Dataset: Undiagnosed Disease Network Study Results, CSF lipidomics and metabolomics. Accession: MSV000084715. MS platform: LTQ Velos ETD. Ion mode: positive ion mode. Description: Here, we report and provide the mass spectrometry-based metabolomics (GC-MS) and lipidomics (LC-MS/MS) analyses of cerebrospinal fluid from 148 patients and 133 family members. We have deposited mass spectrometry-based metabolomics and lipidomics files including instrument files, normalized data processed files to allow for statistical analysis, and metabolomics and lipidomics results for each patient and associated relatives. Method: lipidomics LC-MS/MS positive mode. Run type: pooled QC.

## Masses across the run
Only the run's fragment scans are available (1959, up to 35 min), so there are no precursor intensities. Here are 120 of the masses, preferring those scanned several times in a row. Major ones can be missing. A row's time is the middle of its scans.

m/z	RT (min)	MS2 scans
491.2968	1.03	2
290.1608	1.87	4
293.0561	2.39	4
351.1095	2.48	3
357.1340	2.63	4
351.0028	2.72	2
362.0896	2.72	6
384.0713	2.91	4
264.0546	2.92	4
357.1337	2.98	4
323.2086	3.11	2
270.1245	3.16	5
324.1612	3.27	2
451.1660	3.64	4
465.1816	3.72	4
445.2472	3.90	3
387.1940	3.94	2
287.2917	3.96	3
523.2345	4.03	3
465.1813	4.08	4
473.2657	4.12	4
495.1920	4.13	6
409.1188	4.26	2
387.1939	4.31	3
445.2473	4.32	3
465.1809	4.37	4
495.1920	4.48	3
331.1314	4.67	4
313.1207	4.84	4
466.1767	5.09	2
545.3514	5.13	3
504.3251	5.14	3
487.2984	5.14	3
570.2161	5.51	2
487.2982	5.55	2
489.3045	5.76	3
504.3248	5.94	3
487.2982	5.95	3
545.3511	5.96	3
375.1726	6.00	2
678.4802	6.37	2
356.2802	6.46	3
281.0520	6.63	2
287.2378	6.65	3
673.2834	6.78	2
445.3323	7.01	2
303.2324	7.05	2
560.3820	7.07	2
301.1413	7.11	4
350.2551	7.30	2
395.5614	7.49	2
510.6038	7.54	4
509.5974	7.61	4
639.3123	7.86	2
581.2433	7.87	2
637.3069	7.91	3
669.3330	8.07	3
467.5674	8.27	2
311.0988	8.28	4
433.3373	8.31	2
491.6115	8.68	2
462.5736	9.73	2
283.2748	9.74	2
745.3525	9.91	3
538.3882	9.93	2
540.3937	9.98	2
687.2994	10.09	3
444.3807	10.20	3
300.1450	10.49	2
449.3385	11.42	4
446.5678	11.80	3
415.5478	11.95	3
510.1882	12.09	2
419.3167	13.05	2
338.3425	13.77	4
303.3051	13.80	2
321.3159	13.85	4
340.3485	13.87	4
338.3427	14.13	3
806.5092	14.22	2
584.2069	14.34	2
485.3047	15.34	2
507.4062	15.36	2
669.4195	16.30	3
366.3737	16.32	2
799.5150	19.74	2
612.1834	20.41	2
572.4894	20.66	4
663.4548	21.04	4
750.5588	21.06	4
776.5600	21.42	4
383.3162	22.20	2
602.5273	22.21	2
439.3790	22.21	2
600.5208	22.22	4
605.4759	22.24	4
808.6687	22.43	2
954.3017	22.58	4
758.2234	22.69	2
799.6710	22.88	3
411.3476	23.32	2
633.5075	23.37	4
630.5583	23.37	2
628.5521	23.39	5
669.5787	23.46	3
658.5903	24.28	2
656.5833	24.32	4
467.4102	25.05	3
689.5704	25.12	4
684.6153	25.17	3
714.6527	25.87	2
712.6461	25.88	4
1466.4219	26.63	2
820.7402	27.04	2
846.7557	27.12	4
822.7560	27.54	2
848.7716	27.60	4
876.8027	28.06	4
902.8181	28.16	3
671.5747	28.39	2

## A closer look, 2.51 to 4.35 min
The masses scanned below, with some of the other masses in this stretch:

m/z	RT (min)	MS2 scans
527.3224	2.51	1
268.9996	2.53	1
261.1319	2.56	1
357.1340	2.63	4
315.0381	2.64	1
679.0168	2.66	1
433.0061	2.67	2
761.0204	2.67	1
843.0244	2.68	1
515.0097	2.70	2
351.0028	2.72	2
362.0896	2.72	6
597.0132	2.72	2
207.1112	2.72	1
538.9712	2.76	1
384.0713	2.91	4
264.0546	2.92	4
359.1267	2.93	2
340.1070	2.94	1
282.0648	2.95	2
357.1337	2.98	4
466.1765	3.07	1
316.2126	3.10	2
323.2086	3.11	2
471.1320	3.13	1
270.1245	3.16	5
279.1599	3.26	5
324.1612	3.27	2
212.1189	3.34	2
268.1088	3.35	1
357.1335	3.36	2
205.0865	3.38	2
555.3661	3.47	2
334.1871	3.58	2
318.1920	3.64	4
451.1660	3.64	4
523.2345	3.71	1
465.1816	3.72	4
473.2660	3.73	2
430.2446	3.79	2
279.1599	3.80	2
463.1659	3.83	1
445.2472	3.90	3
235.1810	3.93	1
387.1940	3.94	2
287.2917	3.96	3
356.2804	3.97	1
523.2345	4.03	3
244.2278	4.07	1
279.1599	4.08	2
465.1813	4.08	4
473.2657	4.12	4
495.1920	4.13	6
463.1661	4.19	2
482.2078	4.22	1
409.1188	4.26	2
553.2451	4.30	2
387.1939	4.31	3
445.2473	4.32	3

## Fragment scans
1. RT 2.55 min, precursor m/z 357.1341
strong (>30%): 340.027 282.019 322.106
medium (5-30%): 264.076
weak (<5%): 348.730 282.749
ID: The ion is C12H25N2O8S+. A better scan would help confirm this. Much of the strong signal is not assigned to this ion.

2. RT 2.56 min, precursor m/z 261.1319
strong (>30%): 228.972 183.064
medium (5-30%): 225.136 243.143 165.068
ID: Best ion formula, uncertain: C10H22NaO6+. This ion alone may not settle the call.

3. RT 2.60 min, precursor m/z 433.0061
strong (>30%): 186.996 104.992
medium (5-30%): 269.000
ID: Probably not a sample metabolite as such: salt cluster ion, C10H15O10Na6+. Confidence 0.87.

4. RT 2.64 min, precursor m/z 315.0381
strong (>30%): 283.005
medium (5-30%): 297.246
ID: Best ion formula, uncertain: C7H18NaO8P2+. A better scan would help confirm this.

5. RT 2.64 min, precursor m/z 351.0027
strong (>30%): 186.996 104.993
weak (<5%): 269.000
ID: Probably not a sample metabolite as such: salt cluster ion, C8H12O8Na5+. Confidence 0.97.

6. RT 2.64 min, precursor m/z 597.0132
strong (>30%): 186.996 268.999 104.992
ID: Probably not a sample metabolite as such: salt cluster ion, C14H21O14Na8+. Confidence 0.94.

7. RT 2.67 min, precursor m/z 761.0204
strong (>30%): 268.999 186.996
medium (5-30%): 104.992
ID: Probably not a sample metabolite as such: salt cluster ion, C18H27O18Na10+. Confidence 0.85.

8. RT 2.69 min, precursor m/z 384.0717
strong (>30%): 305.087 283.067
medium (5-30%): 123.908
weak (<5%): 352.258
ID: Tentative formulas, best first: C11H18N3O10S+ 0.22. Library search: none.

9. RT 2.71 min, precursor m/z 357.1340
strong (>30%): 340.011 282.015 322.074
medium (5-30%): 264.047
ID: The ion is C12H25N2O8S+. A better scan would help confirm this. Much of the strong signal is not assigned to this ion.

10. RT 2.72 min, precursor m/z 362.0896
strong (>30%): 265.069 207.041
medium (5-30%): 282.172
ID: Likely topiramate, CC1(C)OC2COC3(COS(N)(=O)=O)OC(C)(C)OC3C2O1 or a close isomer (C12H21NO8S, [M+Na]+). A better scan would help confirm this. Confidence 0.87.

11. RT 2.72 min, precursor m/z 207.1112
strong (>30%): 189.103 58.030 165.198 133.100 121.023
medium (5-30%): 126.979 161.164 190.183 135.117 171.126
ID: Low-mass fragments fit 135.117 C10H15+. No formula scored well. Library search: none.

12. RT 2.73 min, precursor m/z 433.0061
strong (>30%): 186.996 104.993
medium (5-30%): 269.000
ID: Probably not a sample metabolite as such: salt cluster ion, C10H15O10Na6+. Confidence 0.87.

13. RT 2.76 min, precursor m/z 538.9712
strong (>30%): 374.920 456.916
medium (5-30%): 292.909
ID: Reads as inorganic or metal-containing ion. A better scan would help confirm this. Confidence 0.78.

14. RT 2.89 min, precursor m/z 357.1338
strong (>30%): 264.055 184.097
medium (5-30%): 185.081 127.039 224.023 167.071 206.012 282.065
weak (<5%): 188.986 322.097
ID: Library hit: topiramate; C12H21NO8S; [M+NH4]+; CC1(C)OC2COC3(COS(N)(=O)=O)OC(C)(C)OC3C2O1. Isomers are not excluded.
Annotated peaks:
127.039 C6H7O3+
167.071 C9H11O3+
184.097 C9H14NO3+
185.081 C9H13O4+
224.023 C6H10NO6S+
264.055 C9H14NO6S+
282.065 C9H16NO7S+ (C3H9NO lost)
322.097 C12H20NO7S+ (H2O + NH3 lost)

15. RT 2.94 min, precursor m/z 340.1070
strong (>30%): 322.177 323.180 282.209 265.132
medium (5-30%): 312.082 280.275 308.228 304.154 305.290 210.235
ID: The ion is C12H22NO8S+. This ion alone may not settle the call.

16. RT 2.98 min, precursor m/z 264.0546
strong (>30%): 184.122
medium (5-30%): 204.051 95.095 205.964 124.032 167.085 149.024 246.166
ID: Best ion formula, uncertain: C9H14NO6S+. A better scan would help confirm this. Much of the strong signal is not assigned to this ion.

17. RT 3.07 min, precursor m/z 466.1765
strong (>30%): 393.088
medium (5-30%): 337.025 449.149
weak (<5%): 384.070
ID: Tentative formulas, best first: C28H24N3O4+ 0.63. Top candidate: [M+H]+ of C28H23N3O4. Assuming C28H24N3O4+: assigned ions: 449.149 C28H21N2O4+, 393.088 C24H13N2O4+. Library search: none.

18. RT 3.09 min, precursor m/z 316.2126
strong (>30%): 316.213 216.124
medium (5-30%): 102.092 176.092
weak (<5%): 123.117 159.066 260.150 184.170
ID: Tentatively COC(=O)CCC(=O)OCCN1C(C)(C)CC(O)CC1(C)C (C16H29NO5, [M+H]+). Confidence 0.64.
Annotated peaks:
102.092 C5H12NO+
123.117 C9H15+
159.066 C7H11O4+
176.092 C7H14NO4+
216.124 C10H18NO4+
260.150 C12H22NO5+ (C4H8 lost)
316.213 precursor
Chance of each structure for C16H29NO5 [M+H]+:
0.64 COC(=O)CCC(=O)OCCN1C(C)(C)CC(O)CC1(C)C
0.06 C=C(CC(=O)OC)OOCCN1C(C)(C)CC(O)CC1(C)C
0.03 COC(=O)CCC(=O)OCCN1C(C)(C)CCC(O)C1(C)C
0.27 not listed

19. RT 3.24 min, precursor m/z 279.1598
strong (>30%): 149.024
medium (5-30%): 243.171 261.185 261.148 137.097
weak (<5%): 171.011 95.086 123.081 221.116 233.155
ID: Likely formula C16H22O4 ([M+H]+, ion C16H23O4+). Confidence 1.00. Class: Benzene and substituted derivatives.
Annotated peaks:
95.086 C7H11+
123.081 C8H11O+
137.097 C9H13O+
149.024 C8H5O3+
Chance of each structure for C16H22O4 [M+H]+:
0.20 Dibutyl phthalate, CCCCOC(=O)c1ccccc1C(=O)OCCCC
0.09 Octyl hydrogen phthalate, CCCCCCCCOC(=O)c1ccccc1C(=O)O
0.08 Diisobutyl phthalate, CC(C)COC(=O)c1ccccc1C(=O)OCC(C)C
0.06 MEHP, CCCCC(CC)COC(=O)c1ccccc1C(=O)O
0.03 Di-tert-butyl phthalate, CC(C)(C)OC(=O)c1ccccc1C(=O)OC(C)(C)C
0.54 not listed

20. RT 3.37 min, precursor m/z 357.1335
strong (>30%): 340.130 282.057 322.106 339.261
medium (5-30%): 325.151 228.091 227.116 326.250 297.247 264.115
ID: The ion is C12H25N2O8S+. A better scan would help confirm this.

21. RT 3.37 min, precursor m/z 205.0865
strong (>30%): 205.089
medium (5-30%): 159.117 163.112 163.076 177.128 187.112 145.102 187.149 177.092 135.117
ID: Best ion formula, uncertain: C12H13O3+. A better scan would help confirm this.

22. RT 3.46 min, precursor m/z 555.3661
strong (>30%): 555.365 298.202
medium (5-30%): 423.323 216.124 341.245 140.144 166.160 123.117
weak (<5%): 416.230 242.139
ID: Likely formula C29H50N2O8 ([M+H]+, ion C29H51N2O8+). A better scan would help confirm this. Confidence 0.81.
Annotated peaks:
123.117 C9H15+
140.144 C9H18N+
166.160 C11H20N+
216.124 C10H18NO4+
298.202 C16H28NO4+
341.245 C18H33N2O4+
416.230 C20H34NO8+
423.323 C24H43N2O4+
555.365 precursor

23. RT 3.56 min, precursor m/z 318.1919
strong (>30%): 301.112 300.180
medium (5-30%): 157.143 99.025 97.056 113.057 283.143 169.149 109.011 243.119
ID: The ion is C15H28NO6+. A better scan would help confirm this.

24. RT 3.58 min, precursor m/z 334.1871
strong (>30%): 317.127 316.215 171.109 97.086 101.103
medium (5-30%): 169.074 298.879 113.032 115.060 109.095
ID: The ion is C15H28NO7+. A better scan would help confirm this. Much of the strong signal is not assigned to this ion.

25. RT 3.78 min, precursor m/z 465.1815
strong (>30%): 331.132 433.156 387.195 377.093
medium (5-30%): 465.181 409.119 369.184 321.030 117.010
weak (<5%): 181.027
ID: Losses from the precursor: CH4O to 433.156, C4H8 to 409.119. Tentative formulas, best first: C20H35O8P2+ 0.63. Top candidate: [M+H]+ of C20H34O8P2. Assuming C20H35O8P2+: peaks explained: 433.156 C19H31O7P2+, 409.119 C16H27O8P2+, 377.093 C15H23O7P2+, 369.184 C19H30O5P+, 321.030 C11H15O7P2+, 181.027 C5H10O5P+. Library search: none.

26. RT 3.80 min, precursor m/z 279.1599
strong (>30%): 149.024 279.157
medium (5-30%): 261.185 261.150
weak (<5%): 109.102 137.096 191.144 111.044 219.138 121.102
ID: Likely formula C16H22O4 ([M+H]+, ion C16H23O4+). Confidence 0.94.
Annotated peaks:
109.102 C8H13+
111.044 C6H7O2+
137.096 C9H13O+
149.024 C8H5O3+
191.144 C13H19O+ (C3H4O3 lost)
261.150 C16H21O3+ (H2O lost)
279.157 precursor

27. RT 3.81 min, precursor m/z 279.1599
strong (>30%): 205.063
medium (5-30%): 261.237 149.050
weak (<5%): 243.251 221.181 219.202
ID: The ion is C16H23O4+. A better scan would help confirm this. Much of the strong signal is not assigned to this ion.

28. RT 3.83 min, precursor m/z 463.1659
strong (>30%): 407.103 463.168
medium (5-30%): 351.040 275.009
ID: Losses from the precursor: C4H8 to 407.103. Tentative formulas, best first: C21H27N4O6S+ 0.51; C29H23N2O4+ 0.45. Top candidate: [M+H]+ of C21H26N4O6S. Assuming C21H27N4O6S+: peaks explained: 407.103 C17H19N4O6S+, 351.040 C13H11N4O6S+, 275.009 C7H7N4O6S+. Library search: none.

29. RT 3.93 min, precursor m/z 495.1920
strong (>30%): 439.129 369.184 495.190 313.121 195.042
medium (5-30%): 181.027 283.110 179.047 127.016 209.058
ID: Losses from the precursor: C4H8 to 439.129. Tentative formulas, best first: C21H37O9P2+ 0.83. Top candidate: [M+H]+ of C21H36O9P2. Assuming C21H37O9P2+: fragment formulas: 439.129 C17H29O9P2+, 369.184 C19H30O5P+, 313.121 C15H22O5P+, 283.110 C14H20O4P+, 209.058 C7H14O5P+, 195.042 C6H12O5P+, 181.027 C5H10O5P+, 179.047 C6H12O4P+, 127.016 C2H8O4P+. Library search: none.

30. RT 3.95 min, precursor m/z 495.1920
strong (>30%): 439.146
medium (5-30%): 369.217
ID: No formula scored well. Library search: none.

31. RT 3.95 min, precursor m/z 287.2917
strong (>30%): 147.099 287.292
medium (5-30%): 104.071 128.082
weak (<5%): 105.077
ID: No formula scored well. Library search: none.

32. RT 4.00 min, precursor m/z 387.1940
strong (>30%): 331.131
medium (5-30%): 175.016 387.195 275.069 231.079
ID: Losses from the precursor: C4H8 to 331.131. Tentative formulas, best first: C19H32O6P+ 0.58; C24H28NaO3+ 0.09. Assuming C19H32O6P+: assigned ions: 331.131 C15H24O6P+, 275.069 C11H16O6P+, 231.079 C10H16O4P+, 175.016 C6H8O4P+. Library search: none.

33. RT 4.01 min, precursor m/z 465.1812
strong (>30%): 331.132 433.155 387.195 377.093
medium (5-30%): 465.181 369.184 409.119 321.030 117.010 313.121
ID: Losses from the precursor: CH4O to 433.155, C4H8 to 409.119. Tentative formulas, best first: C20H35O8P2+ 0.66. Top candidate: [M+H]+ of C20H34O8P2. Assuming C20H35O8P2+: peaks explained: 433.155 C19H31O7P2+, 409.119 C16H27O8P2+, 377.093 C15H23O7P2+, 369.184 C19H30O5P+, 321.030 C11H15O7P2+, 313.121 C15H22O5P+. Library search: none.

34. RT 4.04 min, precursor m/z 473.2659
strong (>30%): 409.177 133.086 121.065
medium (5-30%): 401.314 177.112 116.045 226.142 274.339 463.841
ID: Low-mass fragments fit 133.086 C6H13O3+, 121.065 C8H9O+. No formula scored well. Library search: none.

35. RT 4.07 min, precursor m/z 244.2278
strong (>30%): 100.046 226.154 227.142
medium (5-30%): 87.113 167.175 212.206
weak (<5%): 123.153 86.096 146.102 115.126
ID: Best ion formula, uncertain: C14H30NO2+. A better scan would help confirm this.

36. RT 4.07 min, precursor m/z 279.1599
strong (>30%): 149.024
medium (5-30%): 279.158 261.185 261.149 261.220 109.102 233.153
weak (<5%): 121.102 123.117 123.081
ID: Likely formula C16H22O4 ([M+H]+, ion C16H23O4+). Confidence 0.93. Class: Benzene and substituted derivatives.
Annotated peaks:
109.102 C8H13+
121.102 C9H13+
123.081 C8H11O+
123.117 C9H15+
149.024 C8H5O3+
233.153 C15H21O2+ (CH2O2 lost)
261.149 C16H21O3+ (H2O lost)
279.158 precursor

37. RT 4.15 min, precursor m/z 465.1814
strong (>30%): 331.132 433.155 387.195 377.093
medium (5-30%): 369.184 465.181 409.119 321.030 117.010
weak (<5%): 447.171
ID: Losses from the precursor: CH4O to 433.155, C4H8 to 409.119. Tentative formulas, best first: C20H35O8P2+ 0.62. Top candidate: [M+H]+ of C20H34O8P2. Assuming C20H35O8P2+: fragment formulas: 447.171 C20H33O7P2+, 433.155 C19H31O7P2+, 409.119 C16H27O8P2+, 377.093 C15H23O7P2+, 369.184 C19H30O5P+, 321.030 C11H15O7P2+. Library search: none.

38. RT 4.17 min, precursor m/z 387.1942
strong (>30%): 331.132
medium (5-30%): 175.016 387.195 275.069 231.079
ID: Losses from the precursor: C4H8 to 331.132. Tentative formulas, best first: C19H32O6P+ 0.55. Assuming C19H32O6P+: fragments: 331.132 C15H24O6P+, 275.069 C11H16O6P+, 231.079 C10H16O4P+, 175.016 C6H8O4P+. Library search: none.

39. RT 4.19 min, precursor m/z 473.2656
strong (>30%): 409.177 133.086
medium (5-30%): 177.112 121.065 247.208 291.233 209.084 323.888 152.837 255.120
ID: Low-mass fragments fit 133.086 C6H13O3+, 121.065 C8H9O+. No formula scored well. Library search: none.

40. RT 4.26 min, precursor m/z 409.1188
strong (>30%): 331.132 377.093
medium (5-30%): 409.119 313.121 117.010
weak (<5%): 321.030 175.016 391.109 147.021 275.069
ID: Reads as metal adduct ion. Confidence 0.80.

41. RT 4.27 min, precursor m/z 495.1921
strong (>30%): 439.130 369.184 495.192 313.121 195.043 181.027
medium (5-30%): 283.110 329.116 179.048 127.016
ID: Losses from the precursor: C4H8 to 439.130. Tentative formulas, best first: C21H37O9P2+ 0.83. Top candidate: [M+H]+ of C21H36O9P2. Assuming C21H37O9P2+: fragment formulas: 439.130 C17H29O9P2+, 369.184 C19H30O5P+, 329.116 C15H22O6P+, 313.121 C15H22O5P+, 283.110 C14H20O4P+, 195.043 C6H12O5P+, 181.027 C5H10O5P+, 179.048 C6H12O4P+, 127.016 C2H8O4P+. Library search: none.

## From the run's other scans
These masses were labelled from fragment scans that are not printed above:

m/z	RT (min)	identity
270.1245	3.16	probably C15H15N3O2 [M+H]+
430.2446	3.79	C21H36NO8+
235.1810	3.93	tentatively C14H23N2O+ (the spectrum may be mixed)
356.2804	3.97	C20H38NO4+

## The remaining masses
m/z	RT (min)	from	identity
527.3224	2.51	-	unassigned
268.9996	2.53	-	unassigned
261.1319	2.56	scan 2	tentatively C10H22NaO6+
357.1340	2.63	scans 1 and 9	probably C12H25N2O8S+ (the spectrum may be mixed)
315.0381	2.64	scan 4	tentatively C7H18NaO8P2+
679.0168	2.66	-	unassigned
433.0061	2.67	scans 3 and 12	probably a salt cluster ion
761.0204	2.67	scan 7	probably a salt cluster ion
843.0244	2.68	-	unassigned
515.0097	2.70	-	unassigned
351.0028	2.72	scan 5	probably a salt cluster ion
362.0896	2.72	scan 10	likely topiramate or an isomer, C12H21NO8S [M+Na]+
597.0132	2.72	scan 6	probably a salt cluster ion
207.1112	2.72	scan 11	unassigned
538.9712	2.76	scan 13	probably an inorganic or metal-containing ion
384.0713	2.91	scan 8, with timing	probably [M+2Na-H]+ of the molecule that gives 357.1337 (putatively topiramate or an isomer)
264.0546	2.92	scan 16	tentatively C9H14NO6S+ (the spectrum may be mixed)
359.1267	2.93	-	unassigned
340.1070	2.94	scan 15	probably C12H22NO8S+
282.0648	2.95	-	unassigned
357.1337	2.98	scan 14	putatively topiramate or an isomer, C12H21NO8S [M+NH4]+
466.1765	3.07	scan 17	unassigned
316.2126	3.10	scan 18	tentatively COC(=O)CCC(=O)OCCN1C(C)(C)CC(O)CC1(C)C, C16H29NO5 [M+H]+, usually a lab contaminant
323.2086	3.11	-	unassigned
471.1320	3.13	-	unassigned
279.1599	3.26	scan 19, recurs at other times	probably C16H22O4 [M+H]+ (perhaps background, or a peak's tail)
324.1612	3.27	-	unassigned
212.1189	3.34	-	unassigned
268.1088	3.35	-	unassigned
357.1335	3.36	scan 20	probably C12H25N2O8S+
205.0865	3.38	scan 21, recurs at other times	tentatively C12H13O3+ (perhaps background, or a peak's tail)
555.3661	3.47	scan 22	probably C29H50N2O8 [M+H]+
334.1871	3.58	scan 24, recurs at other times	probably C15H28NO7+ (the spectrum may be mixed) (perhaps background, or a peak's tail)
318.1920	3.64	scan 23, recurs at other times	probably C15H28NO6+ (perhaps background, or a peak's tail)
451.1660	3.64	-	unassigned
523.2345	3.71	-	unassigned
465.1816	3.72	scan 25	unassigned
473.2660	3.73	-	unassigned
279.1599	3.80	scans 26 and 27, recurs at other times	probably C16H22O4 [M+H]+ (perhaps background, or a peak's tail)
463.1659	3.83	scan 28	unassigned
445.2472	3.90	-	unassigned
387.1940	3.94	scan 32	unassigned
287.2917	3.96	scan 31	unassigned
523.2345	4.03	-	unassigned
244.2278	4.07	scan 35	tentatively C14H30NO2+
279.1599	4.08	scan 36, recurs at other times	probably C16H22O4 [M+H]+ (perhaps background, or a peak's tail)
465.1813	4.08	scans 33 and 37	unassigned
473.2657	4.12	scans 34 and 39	unassigned
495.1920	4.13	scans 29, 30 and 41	unassigned
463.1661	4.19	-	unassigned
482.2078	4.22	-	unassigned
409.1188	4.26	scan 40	probably a metal adduct ion
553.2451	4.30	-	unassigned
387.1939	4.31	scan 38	unassigned
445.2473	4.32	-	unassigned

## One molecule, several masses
- At 2.98 min, 2 masses probably come from one molecule, putatively topiramate or an isomer (C12H21NO8S): 357.1337 [M+NH4]+ and 384.0713 [M+2Na-H]+.